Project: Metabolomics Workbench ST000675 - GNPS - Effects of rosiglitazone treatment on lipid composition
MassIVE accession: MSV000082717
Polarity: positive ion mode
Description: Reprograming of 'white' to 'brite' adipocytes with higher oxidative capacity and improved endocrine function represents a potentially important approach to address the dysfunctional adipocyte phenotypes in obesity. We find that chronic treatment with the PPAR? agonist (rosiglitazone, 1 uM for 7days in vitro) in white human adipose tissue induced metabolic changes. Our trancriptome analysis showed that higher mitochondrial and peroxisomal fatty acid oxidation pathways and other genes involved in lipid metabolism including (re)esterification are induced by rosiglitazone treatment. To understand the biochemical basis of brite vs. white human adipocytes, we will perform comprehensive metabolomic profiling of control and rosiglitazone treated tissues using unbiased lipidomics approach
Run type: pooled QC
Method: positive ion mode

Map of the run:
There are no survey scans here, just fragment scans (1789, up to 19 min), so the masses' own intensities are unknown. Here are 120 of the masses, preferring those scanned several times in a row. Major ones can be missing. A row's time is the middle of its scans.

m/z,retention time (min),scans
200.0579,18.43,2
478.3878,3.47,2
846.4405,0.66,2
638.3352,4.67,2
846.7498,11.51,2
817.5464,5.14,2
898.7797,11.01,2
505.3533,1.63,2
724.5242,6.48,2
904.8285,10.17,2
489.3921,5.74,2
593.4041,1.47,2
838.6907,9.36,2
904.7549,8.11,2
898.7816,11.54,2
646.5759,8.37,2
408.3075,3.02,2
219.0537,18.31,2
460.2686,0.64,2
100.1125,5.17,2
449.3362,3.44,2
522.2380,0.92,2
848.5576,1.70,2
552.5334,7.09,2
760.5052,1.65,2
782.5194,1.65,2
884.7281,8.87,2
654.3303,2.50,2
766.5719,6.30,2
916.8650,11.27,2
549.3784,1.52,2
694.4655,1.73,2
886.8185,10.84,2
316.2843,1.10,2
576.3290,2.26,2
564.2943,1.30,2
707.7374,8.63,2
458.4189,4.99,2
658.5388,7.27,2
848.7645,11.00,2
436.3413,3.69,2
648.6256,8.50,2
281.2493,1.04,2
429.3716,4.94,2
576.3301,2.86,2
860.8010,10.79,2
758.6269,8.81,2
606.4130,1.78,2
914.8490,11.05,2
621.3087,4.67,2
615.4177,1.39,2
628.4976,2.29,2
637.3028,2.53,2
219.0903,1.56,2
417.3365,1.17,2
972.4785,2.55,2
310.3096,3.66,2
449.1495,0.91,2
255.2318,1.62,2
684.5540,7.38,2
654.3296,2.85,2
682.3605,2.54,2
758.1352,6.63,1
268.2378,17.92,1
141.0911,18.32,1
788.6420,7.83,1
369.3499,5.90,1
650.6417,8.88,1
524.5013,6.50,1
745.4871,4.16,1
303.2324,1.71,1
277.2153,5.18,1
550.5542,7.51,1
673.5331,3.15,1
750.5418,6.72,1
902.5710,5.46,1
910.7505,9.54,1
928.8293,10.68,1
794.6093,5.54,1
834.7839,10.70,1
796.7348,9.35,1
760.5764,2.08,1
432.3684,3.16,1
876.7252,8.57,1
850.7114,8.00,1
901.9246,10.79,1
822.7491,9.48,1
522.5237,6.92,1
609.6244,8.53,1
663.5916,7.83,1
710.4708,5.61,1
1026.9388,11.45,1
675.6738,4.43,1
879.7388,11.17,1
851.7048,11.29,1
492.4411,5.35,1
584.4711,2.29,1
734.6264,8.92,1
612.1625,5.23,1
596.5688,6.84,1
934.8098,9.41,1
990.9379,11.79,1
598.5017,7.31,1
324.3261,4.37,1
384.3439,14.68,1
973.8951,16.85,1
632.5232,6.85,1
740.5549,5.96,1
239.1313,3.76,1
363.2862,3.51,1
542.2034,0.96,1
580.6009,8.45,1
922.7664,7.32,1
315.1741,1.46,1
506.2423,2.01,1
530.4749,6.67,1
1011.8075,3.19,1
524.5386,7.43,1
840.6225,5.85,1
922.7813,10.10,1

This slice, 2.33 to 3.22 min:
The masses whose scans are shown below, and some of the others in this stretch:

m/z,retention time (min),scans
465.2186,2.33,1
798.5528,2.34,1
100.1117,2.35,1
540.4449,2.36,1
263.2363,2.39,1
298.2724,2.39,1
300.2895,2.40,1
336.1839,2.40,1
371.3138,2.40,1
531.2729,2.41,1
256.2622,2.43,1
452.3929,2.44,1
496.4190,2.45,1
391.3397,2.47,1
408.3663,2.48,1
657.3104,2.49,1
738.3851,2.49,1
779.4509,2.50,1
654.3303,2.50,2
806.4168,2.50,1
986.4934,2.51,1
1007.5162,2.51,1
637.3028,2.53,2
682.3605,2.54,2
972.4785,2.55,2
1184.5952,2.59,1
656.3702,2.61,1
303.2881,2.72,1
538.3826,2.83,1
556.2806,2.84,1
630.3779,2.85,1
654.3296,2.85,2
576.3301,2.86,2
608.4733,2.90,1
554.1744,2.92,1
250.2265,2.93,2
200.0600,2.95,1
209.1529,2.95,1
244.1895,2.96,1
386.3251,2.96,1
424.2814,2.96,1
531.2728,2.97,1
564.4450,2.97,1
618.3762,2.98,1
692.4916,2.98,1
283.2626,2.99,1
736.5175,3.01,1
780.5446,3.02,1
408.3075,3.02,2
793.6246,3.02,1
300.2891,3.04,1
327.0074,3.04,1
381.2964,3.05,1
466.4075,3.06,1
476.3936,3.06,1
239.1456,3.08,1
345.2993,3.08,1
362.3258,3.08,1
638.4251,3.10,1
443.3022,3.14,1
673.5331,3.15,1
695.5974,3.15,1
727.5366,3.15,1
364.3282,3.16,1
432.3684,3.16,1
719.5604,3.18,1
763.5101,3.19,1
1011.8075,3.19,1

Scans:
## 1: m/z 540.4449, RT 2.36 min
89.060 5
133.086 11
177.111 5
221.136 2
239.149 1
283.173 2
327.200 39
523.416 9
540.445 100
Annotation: C28H62NO8+; most likely C28H58O8 as [M+NH4]+. No structure assigned.
Possible structures for C28H58O8 [M+NH4]+ (probability): CCCCCCCCCCCCCCOCCOCCOCCOCCOCCOCCOCCO (0.26); CCCCCCCCCCCCC(C)OCCOCCOCCOCCOCCOCCOCCO (in silico) (0.06); not listed (0.68)
Annotated peaks: 327.200 = C14H31O8+; 540.445 = C28H62NO8+ precursor

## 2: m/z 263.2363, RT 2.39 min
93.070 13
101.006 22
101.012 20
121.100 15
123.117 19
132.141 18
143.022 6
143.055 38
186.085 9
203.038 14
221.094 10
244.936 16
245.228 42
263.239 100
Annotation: Fragments with one fitting formula: 123.117 C9H15+, 93.070 C7H9+. No confident formula. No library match.

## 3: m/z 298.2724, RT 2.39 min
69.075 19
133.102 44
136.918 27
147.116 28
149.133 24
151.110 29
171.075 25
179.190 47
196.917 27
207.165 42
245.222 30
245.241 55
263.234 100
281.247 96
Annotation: Composition C18H36NO2+; not identified further.

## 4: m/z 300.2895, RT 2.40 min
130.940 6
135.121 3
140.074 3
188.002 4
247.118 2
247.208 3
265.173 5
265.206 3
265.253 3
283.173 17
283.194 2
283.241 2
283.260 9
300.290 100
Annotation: Tentative composition C18H38NO2+.

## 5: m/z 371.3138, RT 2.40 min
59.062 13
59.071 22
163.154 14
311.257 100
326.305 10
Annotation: Composition C22H43O4+; not identified further.
Annotated peaks: 311.257 = C19H35O3+ (loss of C3H8O)

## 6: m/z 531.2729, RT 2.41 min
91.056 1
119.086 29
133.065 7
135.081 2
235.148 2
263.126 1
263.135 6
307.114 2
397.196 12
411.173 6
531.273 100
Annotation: Tentative composition C33H39O6+. Another ion of the same compound would help confirm this.
Annotated peaks: 119.086 = C9H11+; 133.065 = C9H9O+; 135.081 = C9H11O+; 235.148 = C18H19+; 397.196 = C31H25+; 531.273 = C33H39O6+ precursor

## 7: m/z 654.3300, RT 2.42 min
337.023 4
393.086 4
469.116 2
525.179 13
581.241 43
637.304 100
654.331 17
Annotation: Tentatively CC(C)(C)c1ccc(OP2(=O)OCC3(CO2)COP(=O)(Oc2ccc(C(C)(C)C)cc2C(C)(C)C)OC3)c(C(C)(C)C)c1 (C33H50O8P2, [M+NH4]+).
Possible structures for C33H50O8P2 [M+NH4]+ (probability): CC(C)(C)c1ccc(OP2(=O)OCC3(CO2)COP(=O)(Oc2ccc(C(C)(C)C)cc2C(C)(C)C)OC3)c(C(C)(C)C)c1 (0.63); not listed (0.37)
Annotated peaks: 525.179 = C25H35O8P2+ (loss of C8H19N); 581.241 = C29H43O8P2+ (loss of C4H11N); 637.304 = C33H51O8P2+ (loss of NH3); 654.331 = C33H54NO8P2+ precursor

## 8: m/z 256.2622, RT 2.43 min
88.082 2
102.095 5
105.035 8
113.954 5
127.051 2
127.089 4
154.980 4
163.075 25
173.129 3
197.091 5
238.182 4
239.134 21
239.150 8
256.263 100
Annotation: Tentative composition C16H34NO+. The call may need more than this one scan.

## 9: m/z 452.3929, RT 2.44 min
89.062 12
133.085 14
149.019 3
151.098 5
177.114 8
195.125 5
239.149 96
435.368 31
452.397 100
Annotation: C24H54NO6+; most likely C24H50O6 as [M+NH4]+. No structure assigned. Likely class: Organooxygen compounds.
Possible structures for C24H50O6 [M+NH4]+ (probability): CCCCCCCCCCCCCCOCCOCCOCCOCCOCCO (0.43); CCCCCCCCCCCCC(C)OCCOCCOCCOCCOCCO (in silico) (0.05); not listed (0.52)
Annotated peaks: 239.149 = C10H23O6+; 435.368 = C24H51O6+ (loss of NH3); 452.397 = C24H54NO6+ precursor

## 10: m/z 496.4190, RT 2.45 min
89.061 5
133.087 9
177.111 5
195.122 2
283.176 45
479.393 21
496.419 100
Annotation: C26H58NO7+; most likely C26H54O7 as [M+NH4]+. No structure assigned.
Annotated peaks: 195.122 = C8H19O5+; 283.176 = C12H27O7+; 479.393 = C26H55O7+ (loss of NH3); 496.419 = C26H58NO7+ precursor

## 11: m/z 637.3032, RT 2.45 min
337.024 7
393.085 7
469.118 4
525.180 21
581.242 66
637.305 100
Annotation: Appears at about the same time as scan 7, and the two masses fit one molecule, C33H50O8P2, as [M+NH4]+ there and [M+H]+ here. That would make the ion C33H51O8P2+.
Annotated peaks: 393.085 = C15H23O8P2+; 469.118 = C21H27O8P2+ (loss of C12H24); 525.180 = C25H35O8P2+ (loss of C8H16); 581.242 = C29H43O8P2+ (loss of C4H8); 637.305 = C33H51O8P2+ precursor

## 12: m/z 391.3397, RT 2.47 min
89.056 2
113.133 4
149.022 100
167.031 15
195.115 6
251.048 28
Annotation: Composition C22H47O5+; not identified further. Another ion of the same compound would help confirm this.

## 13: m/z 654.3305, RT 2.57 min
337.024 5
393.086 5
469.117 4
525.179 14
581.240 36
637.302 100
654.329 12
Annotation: Tentatively CC(C)(C)c1ccc(OP2(=O)OCC3(CO2)COP(=O)(Oc2ccc(C(C)(C)C)cc2C(C)(C)C)OC3)c(C(C)(C)C)c1 (C33H50O8P2, [M+NH4]+).
Possible structures for C33H50O8P2 [M+NH4]+ (probability): CC(C)(C)c1ccc(OP2(=O)OCC3(CO2)COP(=O)(Oc2ccc(C(C)(C)C)cc2C(C)(C)C)OC3)c(C(C)(C)C)c1 (0.63); not listed (0.37)
Annotated peaks: 337.024 = C11H15O8P2+; 393.086 = C15H23O8P2+; 525.179 = C25H35O8P2+ (loss of C8H19N); 581.240 = C29H43O8P2+ (loss of C4H11N); 637.302 = C33H51O8P2+ (loss of NH3); 654.329 = C33H54NO8P2+ precursor

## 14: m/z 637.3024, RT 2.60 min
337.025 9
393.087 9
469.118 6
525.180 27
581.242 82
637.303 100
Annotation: Elutes with scan 7, and together they fit one molecule, C33H50O8P2, as [M+NH4]+ there and [M+H]+ here. So this ion is probably C33H51O8P2+.
Annotated peaks: 393.087 = C15H23O8P2+; 469.118 = C21H27O8P2+ (loss of C12H24); 525.180 = C25H35O8P2+ (loss of C8H16); 581.242 = C29H43O8P2+ (loss of C4H8); 637.303 = C33H51O8P2+ precursor

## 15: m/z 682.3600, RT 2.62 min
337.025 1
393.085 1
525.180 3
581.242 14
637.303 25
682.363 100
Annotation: Mass differences fit C2H7N to 637.303. Ranked ion formulas (unconfirmed): C31H56NO15+, score 0.36. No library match.

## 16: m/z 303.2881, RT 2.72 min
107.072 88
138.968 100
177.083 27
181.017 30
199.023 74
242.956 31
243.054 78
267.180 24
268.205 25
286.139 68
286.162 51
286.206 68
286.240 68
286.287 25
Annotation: Tentative composition C18H39O3+. Another ion of the same compound would help confirm this.

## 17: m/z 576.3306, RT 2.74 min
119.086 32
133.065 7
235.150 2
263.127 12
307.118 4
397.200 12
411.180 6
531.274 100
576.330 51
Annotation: Mass differences fit C2H7N to 531.274. Fragments with one fitting formula: 119.086 C9H11+. Ranked ion formulas (unconfirmed): C35H46NO6+, score 0.26. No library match.

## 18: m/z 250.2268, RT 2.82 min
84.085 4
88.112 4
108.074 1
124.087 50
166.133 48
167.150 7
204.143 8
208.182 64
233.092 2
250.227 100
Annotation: C15H28N3+; most likely C15H27N3 as [M+H]+. No structure assigned.
Annotated peaks: 88.112 = C5H14N+ (loss of C10H14N2); 124.087 = C6H10N3+ (loss of C9H18); 166.133 = C9H16N3+ (loss of C6H12); 208.182 = C12H22N3+ (loss of C3H6); 250.227 = C15H28N3+ precursor

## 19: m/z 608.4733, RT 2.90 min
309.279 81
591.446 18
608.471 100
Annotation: C32H66NO9+; most likely C32H62O9 as [M+NH4]+. No structure assigned.
Possible structures for C32H62O9 [M+NH4]+ (probability): CCCCCCCCC=CCCCCCCCC(=O)OCCOCCOCCOCCOCCOCCOCCO (in silico) (0.16); not listed (0.84)
Annotated peaks: 309.279 = C20H37O2+; 591.446 = C32H63O9+ (loss of NH3); 608.471 = C32H66NO9+ precursor

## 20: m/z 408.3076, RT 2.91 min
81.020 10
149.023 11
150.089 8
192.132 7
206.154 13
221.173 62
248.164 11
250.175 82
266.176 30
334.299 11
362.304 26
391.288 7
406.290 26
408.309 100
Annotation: Tentative composition C24H42NO4+. This scan alone may not settle the call.

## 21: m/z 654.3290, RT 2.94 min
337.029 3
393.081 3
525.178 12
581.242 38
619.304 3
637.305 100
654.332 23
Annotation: Tentatively CC(C)(C)c1ccc(OP2(=O)OCC3(CO2)COP(=O)(Oc2ccc(C(C)(C)C)cc2C(C)(C)C)OC3)c(C(C)(C)C)c1 (C33H50O8P2, [M+NH4]+).
Possible structures for C33H50O8P2 [M+NH4]+ (probability): CC(C)(C)c1ccc(OP2(=O)OCC3(CO2)COP(=O)(Oc2ccc(C(C)(C)C)cc2C(C)(C)C)OC3)c(C(C)(C)C)c1 (0.63); not listed (0.37)
Annotated peaks: 525.178 = C25H35O8P2+ (loss of C8H19N); 581.242 = C29H43O8P2+ (loss of C4H11N); 637.305 = C33H51O8P2+ (loss of NH3); 654.332 = C33H54NO8P2+ precursor

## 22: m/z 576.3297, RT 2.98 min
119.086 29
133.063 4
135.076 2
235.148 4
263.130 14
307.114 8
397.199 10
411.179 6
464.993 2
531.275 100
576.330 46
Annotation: Mass differences fit C2H7N to 531.275. Fragments with one fitting formula: 119.086 C9H11+. No confident formula. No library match.

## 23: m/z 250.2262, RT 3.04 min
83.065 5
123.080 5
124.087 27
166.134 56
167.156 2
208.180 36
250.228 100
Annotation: C15H28N3+; most likely C15H27N3 as [M+H]+. No structure assigned.
Annotated peaks: 124.087 = C6H10N3+ (loss of C9H18); 166.134 = C9H16N3+ (loss of C6H12); 208.180 = C12H22N3+ (loss of C3H6); 250.228 = C15H28N3+ precursor

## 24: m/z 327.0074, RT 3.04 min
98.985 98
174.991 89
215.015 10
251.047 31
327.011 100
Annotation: Tentative composition C9H19Cl3O4P+. This scan alone may not settle the call.

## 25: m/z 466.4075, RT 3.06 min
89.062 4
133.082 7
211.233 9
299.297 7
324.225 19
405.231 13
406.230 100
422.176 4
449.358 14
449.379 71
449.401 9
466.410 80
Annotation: Tentative composition C25H56NO6+. This scan alone may not settle the call.

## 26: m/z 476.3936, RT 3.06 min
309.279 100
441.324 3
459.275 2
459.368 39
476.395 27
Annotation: Tentative composition C26H54NO6+. This scan alone may not settle the call. Some main peaks are unassigned, so the spectrum may be mixed.

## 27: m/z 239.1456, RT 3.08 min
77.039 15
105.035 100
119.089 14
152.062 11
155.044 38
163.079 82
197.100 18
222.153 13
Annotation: Mass differences fit C3H6 to 197.100. Fragments with one fitting formula: 77.039 C6H5+. No confident formula. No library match.

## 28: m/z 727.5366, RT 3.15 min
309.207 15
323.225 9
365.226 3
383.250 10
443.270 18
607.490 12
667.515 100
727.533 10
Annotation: Mass differences fit C2H4O2 to 667.515. Ranked ion formulas (unconfirmed): C40H76N2O7P+, score 0.32. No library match.

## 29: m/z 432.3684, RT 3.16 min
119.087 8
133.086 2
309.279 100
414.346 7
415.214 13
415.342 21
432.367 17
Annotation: Tentative composition C24H50NO5+. Some main peaks are unassigned, so the spectrum may be mixed.

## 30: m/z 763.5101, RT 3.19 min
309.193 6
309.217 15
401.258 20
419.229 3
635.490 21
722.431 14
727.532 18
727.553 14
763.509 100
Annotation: [M+NH4]+ of C42H67NO10; a weak lead is Spinosyn D, CCC1CCCC(OC2CCC(N(C)C)C(C)O2)C(C)C(=O)C2=CC3C(C=C(C)C4CC(OC5OC(C)C(OC)C(OC)C5OC)CC43)C2CC(=O)O1 or something close to it.
Possible structures for C42H67NO10 [M+NH4]+ (probability): Spinosyn D, CCC1CCCC(OC2CCC(N(C)C)C(C)O2)C(C)C(=O)C2=CC3C(C=C(C)C4CC(OC5OC(C)C(OC)C(OC)C5OC)CC43)C2CC(=O)O1 (0.48); not listed (0.52)
Annotated peaks: 309.193 = C17H27NO4+•; 309.217 = C17H29N2O3+; 401.258 = C27H33N2O+; 419.229 = C20H35O9+; 635.490 = C38H67O7+ (loss of C4H4N2O3); 763.509 = C42H71N2O10+ precursor

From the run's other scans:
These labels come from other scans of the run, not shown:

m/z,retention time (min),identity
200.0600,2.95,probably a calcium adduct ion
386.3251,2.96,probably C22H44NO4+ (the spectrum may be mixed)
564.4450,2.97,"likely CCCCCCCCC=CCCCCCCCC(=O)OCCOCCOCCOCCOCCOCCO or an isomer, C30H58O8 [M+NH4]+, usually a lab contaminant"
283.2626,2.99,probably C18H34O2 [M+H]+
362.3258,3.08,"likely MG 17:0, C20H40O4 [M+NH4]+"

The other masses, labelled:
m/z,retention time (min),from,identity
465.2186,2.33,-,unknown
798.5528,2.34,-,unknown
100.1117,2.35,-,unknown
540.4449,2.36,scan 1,"probably C28H58O8 [M+NH4]+, in a PEG-type series, so probably a contaminant"
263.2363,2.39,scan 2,unknown
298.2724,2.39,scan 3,probably C18H36NO2+
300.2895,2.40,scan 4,tentatively C18H38NO2+
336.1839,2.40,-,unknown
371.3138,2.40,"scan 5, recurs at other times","C22H43O4+ (perhaps background, or a peak's tail)"
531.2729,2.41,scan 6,tentatively C33H39O6+
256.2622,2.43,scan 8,tentatively C16H34NO+
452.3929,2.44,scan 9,"probably C24H50O6 [M+NH4]+, in a PEG-type series, so probably a contaminant"
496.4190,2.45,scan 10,"probably C26H54O7 [M+NH4]+, in a PEG-type series, so probably a contaminant"
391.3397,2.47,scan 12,probably C22H47O5+
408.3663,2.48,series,"likely a PEG-type polymer or detergent, in a series 44.026 Da apart in neutral mass"
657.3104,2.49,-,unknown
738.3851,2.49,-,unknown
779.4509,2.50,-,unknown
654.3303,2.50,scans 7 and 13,"tentatively CC(C)(C)c1ccc(OP2(=O)OCC3(CO2)COP(=O)(Oc2ccc(C(C)(C)C)cc2C(C)(C)C)OC3)c(C(C)(C)C)c1, C33H50O8P2 [M+NH4]+, usually a lab contaminant"
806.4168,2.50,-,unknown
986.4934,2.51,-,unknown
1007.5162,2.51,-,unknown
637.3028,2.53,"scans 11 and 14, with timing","probably [M+H]+ of the molecule that gives 654.3303 (C33H50O8P2), usually a lab contaminant"
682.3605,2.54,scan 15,unknown
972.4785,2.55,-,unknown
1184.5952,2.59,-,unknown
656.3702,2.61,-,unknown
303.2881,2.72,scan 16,tentatively C18H39O3+
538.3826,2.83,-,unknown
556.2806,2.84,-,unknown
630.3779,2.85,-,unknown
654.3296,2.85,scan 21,"tentatively CC(C)(C)c1ccc(OP2(=O)OCC3(CO2)COP(=O)(Oc2ccc(C(C)(C)C)cc2C(C)(C)C)OC3)c(C(C)(C)C)c1, C33H50O8P2 [M+NH4]+, usually a lab contaminant"
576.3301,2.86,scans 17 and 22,unknown
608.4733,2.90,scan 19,"probably C32H62O9 [M+NH4]+, in a PEG-type series, so probably a contaminant"
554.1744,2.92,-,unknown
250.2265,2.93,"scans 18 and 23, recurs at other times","probably C15H27N3 [M+H]+ (perhaps background, or a peak's tail)"
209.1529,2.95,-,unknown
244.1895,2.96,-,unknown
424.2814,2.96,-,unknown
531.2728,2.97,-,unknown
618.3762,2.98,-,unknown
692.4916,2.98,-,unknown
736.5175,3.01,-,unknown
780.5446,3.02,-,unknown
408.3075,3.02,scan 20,tentatively C24H42NO4+
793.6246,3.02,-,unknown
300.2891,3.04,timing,probably [M+NH4]+ of the molecule that gives 283.2626 (C18H34O2)
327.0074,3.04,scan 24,tentatively C9H19Cl3O4P+
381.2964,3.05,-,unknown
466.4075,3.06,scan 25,tentatively C25H56NO6+
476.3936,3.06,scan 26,"tentatively C26H54NO6+ (the spectrum may be mixed), in a PEG-type series, so probably a contaminant"
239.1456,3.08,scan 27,unknown
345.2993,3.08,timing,probably [M+H]+ of the molecule that gives 362.3258 (likely MG 17:0)
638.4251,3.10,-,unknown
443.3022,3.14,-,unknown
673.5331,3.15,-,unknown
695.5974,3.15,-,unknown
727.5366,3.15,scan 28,unknown
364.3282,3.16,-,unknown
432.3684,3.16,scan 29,"tentatively C24H50NO5+ (the spectrum may be mixed), in a PEG-type series, so probably a contaminant"
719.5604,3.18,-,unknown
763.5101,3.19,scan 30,"tentatively Spinosyn D or an isomer, C42H67NO10 [M+NH4]+"
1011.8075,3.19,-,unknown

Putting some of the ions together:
- At 2.50 min, 2 masses probably come from one molecule, tentatively CC(C)(C)c1ccc(OP2(=O)OCC3(CO2)COP(=O)(Oc2ccc(C(C)(C)C)cc2C(C)(C)C)OC3)c(C(C)(C)C)c1 (C33H50O8P2), usually a lab contaminant: 654.3303 [M+NH4]+ and 637.3028 [M+H]+.
- At 2.99 min, 2 masses probably come from one molecule, C18H34O2: 283.2626 [M+H]+ and 300.2891 [M+NH4]+.
- At 3.08 min, 2 masses probably come from one molecule, likely MG 17:0 (C20H40O4): 362.3258 [M+NH4]+ and 345.2993 [M+H]+.